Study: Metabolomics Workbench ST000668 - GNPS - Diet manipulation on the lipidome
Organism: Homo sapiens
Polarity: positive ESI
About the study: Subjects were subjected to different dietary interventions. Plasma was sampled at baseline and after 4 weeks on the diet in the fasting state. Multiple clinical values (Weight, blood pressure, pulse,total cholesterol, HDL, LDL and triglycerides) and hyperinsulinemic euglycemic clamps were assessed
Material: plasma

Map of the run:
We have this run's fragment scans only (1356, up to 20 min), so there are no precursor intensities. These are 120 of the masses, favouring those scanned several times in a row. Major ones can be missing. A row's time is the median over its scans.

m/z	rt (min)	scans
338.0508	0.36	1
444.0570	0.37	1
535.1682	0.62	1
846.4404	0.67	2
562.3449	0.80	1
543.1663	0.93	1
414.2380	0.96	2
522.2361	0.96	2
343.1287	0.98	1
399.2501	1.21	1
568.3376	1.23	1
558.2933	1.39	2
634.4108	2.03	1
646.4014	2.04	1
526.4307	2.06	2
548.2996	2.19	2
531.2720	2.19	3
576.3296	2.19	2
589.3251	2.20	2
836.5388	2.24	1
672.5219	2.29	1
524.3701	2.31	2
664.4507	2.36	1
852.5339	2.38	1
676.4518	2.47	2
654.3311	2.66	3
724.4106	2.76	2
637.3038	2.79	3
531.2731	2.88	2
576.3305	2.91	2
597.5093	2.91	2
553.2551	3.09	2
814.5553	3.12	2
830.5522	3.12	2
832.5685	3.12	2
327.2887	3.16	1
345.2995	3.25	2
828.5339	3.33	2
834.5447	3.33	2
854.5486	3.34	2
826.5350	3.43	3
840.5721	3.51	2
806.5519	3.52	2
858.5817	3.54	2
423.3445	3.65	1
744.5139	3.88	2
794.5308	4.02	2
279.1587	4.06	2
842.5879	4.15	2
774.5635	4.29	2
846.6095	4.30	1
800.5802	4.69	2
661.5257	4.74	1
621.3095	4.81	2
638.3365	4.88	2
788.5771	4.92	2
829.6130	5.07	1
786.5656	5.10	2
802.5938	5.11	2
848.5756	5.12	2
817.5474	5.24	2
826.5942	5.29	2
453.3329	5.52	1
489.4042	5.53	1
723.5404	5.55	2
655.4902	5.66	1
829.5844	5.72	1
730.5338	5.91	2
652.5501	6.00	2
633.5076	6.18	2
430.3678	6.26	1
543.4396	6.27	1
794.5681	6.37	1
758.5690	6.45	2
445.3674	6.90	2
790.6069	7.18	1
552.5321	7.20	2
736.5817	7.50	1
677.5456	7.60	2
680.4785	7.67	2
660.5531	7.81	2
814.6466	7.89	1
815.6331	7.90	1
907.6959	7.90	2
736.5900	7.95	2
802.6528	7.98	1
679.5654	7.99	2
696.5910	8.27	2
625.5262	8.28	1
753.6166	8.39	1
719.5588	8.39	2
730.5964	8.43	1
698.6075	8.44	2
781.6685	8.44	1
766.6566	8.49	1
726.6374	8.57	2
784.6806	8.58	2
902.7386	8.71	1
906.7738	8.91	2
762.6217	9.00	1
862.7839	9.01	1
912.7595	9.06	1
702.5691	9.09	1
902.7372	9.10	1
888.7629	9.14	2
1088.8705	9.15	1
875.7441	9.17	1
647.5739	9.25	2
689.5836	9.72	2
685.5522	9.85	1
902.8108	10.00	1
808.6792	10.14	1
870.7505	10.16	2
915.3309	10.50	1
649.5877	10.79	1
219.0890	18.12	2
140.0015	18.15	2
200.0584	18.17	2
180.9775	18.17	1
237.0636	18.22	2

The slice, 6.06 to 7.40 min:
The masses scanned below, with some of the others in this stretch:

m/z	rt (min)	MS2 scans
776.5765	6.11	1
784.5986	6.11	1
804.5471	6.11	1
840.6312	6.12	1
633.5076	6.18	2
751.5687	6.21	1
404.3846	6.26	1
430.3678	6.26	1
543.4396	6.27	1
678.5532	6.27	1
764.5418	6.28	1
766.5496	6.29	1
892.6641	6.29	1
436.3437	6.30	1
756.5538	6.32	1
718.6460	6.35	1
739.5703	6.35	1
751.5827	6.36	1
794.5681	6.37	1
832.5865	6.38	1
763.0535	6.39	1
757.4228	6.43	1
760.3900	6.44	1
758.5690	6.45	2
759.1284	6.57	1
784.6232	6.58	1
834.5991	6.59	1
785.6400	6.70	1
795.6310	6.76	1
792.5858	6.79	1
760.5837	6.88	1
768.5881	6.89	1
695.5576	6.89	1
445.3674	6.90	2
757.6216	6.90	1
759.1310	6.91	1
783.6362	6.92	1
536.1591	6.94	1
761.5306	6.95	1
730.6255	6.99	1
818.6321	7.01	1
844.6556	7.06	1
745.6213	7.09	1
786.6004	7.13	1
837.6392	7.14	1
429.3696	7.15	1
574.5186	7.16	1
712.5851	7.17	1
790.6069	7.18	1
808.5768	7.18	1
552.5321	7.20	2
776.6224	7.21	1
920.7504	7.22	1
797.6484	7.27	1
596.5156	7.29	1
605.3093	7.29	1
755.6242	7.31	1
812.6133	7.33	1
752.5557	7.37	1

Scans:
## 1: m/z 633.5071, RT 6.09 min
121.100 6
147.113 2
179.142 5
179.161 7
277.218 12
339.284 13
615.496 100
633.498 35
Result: Tentative composition C39H69O6+. This spectrum alone may not be enough to confirm it. Confidence 0.55.
Assigned peaks: 615.496: C39H67O5+

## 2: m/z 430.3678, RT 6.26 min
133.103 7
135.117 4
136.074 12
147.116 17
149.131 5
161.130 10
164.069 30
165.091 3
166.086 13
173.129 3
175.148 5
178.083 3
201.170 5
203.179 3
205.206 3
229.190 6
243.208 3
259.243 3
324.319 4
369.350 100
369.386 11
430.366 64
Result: Ion formula C28H48NO2+; adduct and structure open. Confidence 0.91.
Assigned peaks: 135.117: C10H15+ | 147.116: C11H15+ | 166.086: C9H12NO2+ | 175.148: C13H19+ | 369.350: C27H45+ | 430.366: C28H48NO2+ (precursor)

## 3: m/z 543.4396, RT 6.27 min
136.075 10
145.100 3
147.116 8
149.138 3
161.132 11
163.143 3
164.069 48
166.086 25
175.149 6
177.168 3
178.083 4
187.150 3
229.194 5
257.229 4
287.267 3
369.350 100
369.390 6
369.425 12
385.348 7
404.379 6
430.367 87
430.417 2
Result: Tentative composition C35H59O4+. Much of the strong signal is not assigned to this ion.

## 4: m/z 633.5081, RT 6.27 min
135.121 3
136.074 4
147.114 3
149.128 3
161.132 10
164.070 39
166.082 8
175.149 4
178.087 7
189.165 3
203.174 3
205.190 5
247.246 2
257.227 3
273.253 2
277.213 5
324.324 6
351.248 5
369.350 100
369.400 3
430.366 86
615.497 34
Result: Precursor loses H2O to 615.497. Fragments with one fitting formula: 161.132 C12H17+.

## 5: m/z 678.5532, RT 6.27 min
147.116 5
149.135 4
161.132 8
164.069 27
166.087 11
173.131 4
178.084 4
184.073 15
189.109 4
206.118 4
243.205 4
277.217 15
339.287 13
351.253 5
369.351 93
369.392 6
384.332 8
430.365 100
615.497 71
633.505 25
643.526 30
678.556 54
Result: Fragments with one fitting formula: 166.087 C9H12NO2+, 161.132 C12H17+.

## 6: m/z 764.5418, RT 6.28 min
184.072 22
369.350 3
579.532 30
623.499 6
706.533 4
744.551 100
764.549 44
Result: Lipid: PS 34:0 (C40H78NO10P, [M+H]+). Only the total of carbons and double bonds is known.
Assigned peaks: 579.532: C37H71O4+ | 623.499: C34H72O7P+ | 706.533: C38H77NO8P+ | 764.549: C40H79NO10P+ (precursor)

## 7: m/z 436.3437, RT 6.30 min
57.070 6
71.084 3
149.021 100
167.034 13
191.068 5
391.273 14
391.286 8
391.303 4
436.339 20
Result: Tentative composition C26H46NO4+. A better scan would help confirm this. Much of the strong signal is not assigned to this ion.

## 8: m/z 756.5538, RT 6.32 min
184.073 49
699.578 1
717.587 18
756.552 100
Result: [M+H]+ of PC 34:3, C42H78NO8P (rule-based lipid annotation).

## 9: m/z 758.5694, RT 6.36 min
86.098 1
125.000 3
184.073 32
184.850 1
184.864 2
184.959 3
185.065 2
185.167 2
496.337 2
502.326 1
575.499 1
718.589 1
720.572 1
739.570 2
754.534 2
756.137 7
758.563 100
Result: [M+H]+ of PC 34:2, C42H80NO8P (rule-based lipid annotation). Only the total of carbons and double bonds is known.
Assigned peaks: 125.000: C2H6O4P+ | 496.337: C24H51NO7P+ | 758.563: C42H81NO8P+ (precursor)

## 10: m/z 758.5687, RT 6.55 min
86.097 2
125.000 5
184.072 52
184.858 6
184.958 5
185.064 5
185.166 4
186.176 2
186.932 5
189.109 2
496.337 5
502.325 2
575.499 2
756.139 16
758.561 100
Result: PC 34:2, C42H80NO8P, [M+H]+; phosphatidylcholine by its class-specific fragments. Only the total of carbons and double bonds is known.
Assigned peaks: 125.000: C2H6O4P+ | 496.337: C24H51NO7P+ | 758.561: C42H81NO8P+ (precursor)

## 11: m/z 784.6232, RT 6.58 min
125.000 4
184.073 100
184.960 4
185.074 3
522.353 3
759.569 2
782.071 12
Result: Precursor ion composition C45H87NO7P+; no structure assigned.

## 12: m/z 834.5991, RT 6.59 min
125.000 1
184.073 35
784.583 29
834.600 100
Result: [M+H]+ of PC 40:6, C48H84NO8P (rule-based lipid annotation).
Assigned peaks: 784.583: C44H83NO8P+ | 834.600: C48H85NO8P+ (precursor)

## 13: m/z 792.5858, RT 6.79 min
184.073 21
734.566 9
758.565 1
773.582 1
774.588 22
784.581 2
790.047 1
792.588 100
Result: ether phosphatidylcholine; PC O-38:6; C46H82NO7P; [M+H]+. Sum composition; the individual chains are not resolved.

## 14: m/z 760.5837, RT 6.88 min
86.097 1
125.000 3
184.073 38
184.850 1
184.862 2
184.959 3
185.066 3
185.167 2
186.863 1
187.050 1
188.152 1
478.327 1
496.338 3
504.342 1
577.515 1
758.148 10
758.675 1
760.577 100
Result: PC 34:1, C42H82NO8P, [M+H]+; phosphatidylcholine by its class-specific fragments.
Assigned peaks: 125.000: C2H6O4P+ | 496.338: C24H51NO7P+ | 760.577: C42H83NO8P+ (precursor)

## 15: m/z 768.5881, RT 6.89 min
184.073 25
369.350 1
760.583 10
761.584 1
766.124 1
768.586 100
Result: ether phosphatidylcholine; PC O-36:4; C44H82NO7P; [M+H]+.
Assigned peaks: 369.350: C27H45+ | 768.586: C44H83NO7P+ (precursor)

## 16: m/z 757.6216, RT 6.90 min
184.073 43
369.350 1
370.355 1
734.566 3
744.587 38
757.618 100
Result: Lipid: SM 38:2;O2 (C43H85N2O6P, [M+H]+).

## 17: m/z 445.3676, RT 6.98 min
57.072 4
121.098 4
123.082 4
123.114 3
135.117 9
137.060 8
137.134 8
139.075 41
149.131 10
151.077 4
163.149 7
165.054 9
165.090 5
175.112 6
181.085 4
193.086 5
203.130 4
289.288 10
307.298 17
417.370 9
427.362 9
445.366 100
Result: Ion formula C29H49O3+; adduct and structure open. Confidence 0.98.
Assigned peaks: 135.117: C10H15+ | 137.060: C8H9O2+ | 139.075: C8H11O2+ | 149.131: C11H17+ | 163.149: C12H19+ | 165.054: C9H9O3+ | 165.090: C10H13O2+ | 175.112: C12H15O+ | 181.085: C10H13O3+ | 193.086: C11H13O3+ | 289.288: C21H37+ | 307.298: C21H39O+ | 417.370: C28H49O2+ | 445.366: C29H49O3+ (precursor)

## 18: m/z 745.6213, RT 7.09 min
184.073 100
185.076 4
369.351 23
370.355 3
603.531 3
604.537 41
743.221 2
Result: Level 3: SM 37:1;O2 | C42H85N2O6P | [M+H]+. Sum composition; the individual chains are not resolved.
Assigned peaks: 369.351: C27H45+

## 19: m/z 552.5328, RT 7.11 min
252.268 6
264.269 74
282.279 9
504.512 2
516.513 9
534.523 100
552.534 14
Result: [M+H]+ of Cer 18:1;O2/17:0, C35H69NO3 (rule-based lipid annotation).
Assigned peaks: 252.268: C17H34N+ | 264.269: C18H34N+ | 282.279: C18H36NO+ | 516.513: C35H66NO+ | 534.523: C35H68NO2+ | 552.534: C35H70NO3+ (precursor)

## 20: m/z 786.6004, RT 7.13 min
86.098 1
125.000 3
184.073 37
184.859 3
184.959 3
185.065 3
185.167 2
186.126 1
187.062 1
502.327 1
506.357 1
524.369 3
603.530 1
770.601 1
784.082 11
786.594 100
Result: [M+H]+ of PC 36:2, C44H84NO8P (rule-based lipid annotation).
Assigned peaks: 125.000: C2H6O4P+ | 524.369: C26H55NO7P+ | 786.594: C44H85NO8P+ (precursor)

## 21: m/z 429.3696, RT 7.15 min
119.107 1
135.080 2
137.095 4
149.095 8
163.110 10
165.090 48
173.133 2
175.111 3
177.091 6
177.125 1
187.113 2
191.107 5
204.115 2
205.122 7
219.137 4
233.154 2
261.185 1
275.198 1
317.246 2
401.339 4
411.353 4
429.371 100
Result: Ion formula C29H49O2+; adduct and structure open. Confidence 0.98. Likely class: Prenol lipids.
Ranked candidates for C29H48O2 [M+H]+: Cc1c(C)c2c(c(C)c1O)CCC(C)(C=CCC(C)CCCC(C)CCCC(C)C)O2 0.26 | something else 0.74
Assigned peaks: 135.080: C9H11O+ | 137.095: C9H13O+ | 149.095: C10H13O+ | 165.090: C10H13O2+ | 175.111: C12H15O+ | 177.091: C11H13O2+ | 191.107: C12H15O2+ | 205.122: C13H17O2+ | 219.137: C14H19O2+ | 401.339: C27H45O2+ | 429.371: C29H49O2+ (precursor)

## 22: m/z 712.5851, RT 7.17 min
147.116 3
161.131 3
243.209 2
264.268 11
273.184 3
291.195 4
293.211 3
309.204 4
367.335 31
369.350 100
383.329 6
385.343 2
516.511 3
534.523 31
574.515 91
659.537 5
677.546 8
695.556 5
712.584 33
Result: Tentative composition C45H78NO5+. Confidence 0.82.
Assigned peaks: 264.268: C18H34N+ | 367.335: C27H43+ | 369.350: C27H45+ | 383.329: C27H43O+ | 534.523: C35H68NO2+ | 574.515: C37H68NO3+ | 659.537: C45H71O3+ | 677.546: C45H73O4+ | 695.556: C45H75O5+ | 712.584: C45H78NO5+ (precursor)

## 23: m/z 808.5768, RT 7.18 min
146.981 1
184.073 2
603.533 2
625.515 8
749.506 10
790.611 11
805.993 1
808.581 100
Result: Tentative composition C44H84NNaO8P+. Confidence 0.64. Likely class: Glycerophospholipids.
Assigned peaks: 146.981: C2H5NaO4P+ | 749.506: C41H75NaO8P+ | 808.581: C44H84NNaO8P+ (precursor)

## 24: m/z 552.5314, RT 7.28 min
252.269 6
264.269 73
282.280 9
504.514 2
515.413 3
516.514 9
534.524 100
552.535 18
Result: ceramide; Cer 18:1;O2/17:0; C35H69NO3; [M+H]+. Double-bond positions are not determined.
Assigned peaks: 252.269: C17H34N+ | 264.269: C18H34N+ | 282.280: C18H36NO+ | 516.514: C35H66NO+ | 534.524: C35H68NO2+ | 552.535: C35H70NO3+ (precursor)

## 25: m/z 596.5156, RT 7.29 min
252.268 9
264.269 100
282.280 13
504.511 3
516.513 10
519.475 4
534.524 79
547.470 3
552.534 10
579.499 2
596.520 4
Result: Formula candidates: C36H71NO3P+ 0.15.

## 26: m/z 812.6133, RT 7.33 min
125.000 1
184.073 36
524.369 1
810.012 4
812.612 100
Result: phosphatidylcholine; PC 38:3; C46H86NO8P; [M+H]+. Sum composition; the individual chains are not resolved.

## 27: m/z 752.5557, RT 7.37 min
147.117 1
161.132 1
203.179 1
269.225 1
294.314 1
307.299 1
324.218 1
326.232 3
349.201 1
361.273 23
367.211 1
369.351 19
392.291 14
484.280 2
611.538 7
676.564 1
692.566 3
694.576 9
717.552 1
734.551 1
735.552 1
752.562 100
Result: [M+H]+ of PE O-38:5, C43H78NO7P. Confidence 0.92.
Assigned peaks: 203.179: C15H23+ | 307.299: C21H39O+ | 326.232: C18H32NO4+ | 361.273: C23H37O3+ | 369.351: C27H45+ | 392.291: C20H43NO4P+ | 484.280: C25H43NO6P+ | 611.538: C41H71O3+ | 734.551: C43H77NO6P+ | 752.562: C43H79NO7P+ (precursor)

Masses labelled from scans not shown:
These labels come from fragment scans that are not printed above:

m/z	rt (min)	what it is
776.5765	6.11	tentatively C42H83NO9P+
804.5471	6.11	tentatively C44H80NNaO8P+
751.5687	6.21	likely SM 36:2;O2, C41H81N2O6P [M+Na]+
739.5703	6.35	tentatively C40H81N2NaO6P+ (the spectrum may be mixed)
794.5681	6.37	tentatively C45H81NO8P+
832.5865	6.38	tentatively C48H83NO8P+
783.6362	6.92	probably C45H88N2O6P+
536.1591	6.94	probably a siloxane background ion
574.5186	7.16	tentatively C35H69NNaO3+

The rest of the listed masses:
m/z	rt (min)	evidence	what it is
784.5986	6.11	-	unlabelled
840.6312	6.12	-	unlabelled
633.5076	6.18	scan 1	tentatively C39H69O6+
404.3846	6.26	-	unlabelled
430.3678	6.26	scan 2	C28H48NO2+
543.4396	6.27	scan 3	tentatively C35H59O4+ (the spectrum may be mixed)
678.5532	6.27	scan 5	unlabelled
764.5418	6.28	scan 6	PS 34:0, C40H78NO10P [M+H]+
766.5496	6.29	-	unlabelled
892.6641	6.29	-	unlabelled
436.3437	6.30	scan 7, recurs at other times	tentatively C26H46NO4+ (the spectrum may be mixed) (perhaps background, or a peak's tail)
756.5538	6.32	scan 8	PC 34:3, C42H78NO8P [M+H]+
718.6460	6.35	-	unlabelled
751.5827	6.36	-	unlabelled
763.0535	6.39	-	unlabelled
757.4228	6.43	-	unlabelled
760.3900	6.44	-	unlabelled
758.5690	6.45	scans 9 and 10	PC 34:2, C42H80NO8P [M+H]+
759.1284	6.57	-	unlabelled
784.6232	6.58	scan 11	C45H87NO7P+
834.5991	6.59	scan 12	PC 40:6, C48H84NO8P [M+H]+
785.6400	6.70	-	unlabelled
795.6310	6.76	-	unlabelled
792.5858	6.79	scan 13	PC O-38:6, C46H82NO7P [M+H]+
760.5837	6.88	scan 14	PC 34:1, C42H82NO8P [M+H]+
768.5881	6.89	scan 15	PC O-36:4, C44H82NO7P [M+H]+
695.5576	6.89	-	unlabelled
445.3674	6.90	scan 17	C29H49O3+
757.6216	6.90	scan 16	SM 38:2;O2, C43H85N2O6P [M+H]+
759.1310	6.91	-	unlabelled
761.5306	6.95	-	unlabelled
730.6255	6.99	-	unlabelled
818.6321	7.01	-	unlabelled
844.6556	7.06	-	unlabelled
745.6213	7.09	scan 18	SM 37:1;O2, C42H85N2O6P [M+H]+
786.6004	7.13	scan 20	PC 36:2, C44H84NO8P [M+H]+
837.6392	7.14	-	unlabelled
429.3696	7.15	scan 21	C29H49O2+
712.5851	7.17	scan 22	tentatively C45H78NO5+
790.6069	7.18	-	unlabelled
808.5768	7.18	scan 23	tentatively C44H84NNaO8P+
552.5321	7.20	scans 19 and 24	Cer 18:1;O2/17:0, C35H69NO3 [M+H]+
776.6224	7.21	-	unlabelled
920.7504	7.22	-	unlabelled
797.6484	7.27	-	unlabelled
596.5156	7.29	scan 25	unlabelled
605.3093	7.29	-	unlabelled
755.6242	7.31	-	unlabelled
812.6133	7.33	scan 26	PC 38:3, C46H86NO8P [M+H]+
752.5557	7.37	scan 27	PE O-38:5, C43H78NO7P [M+H]+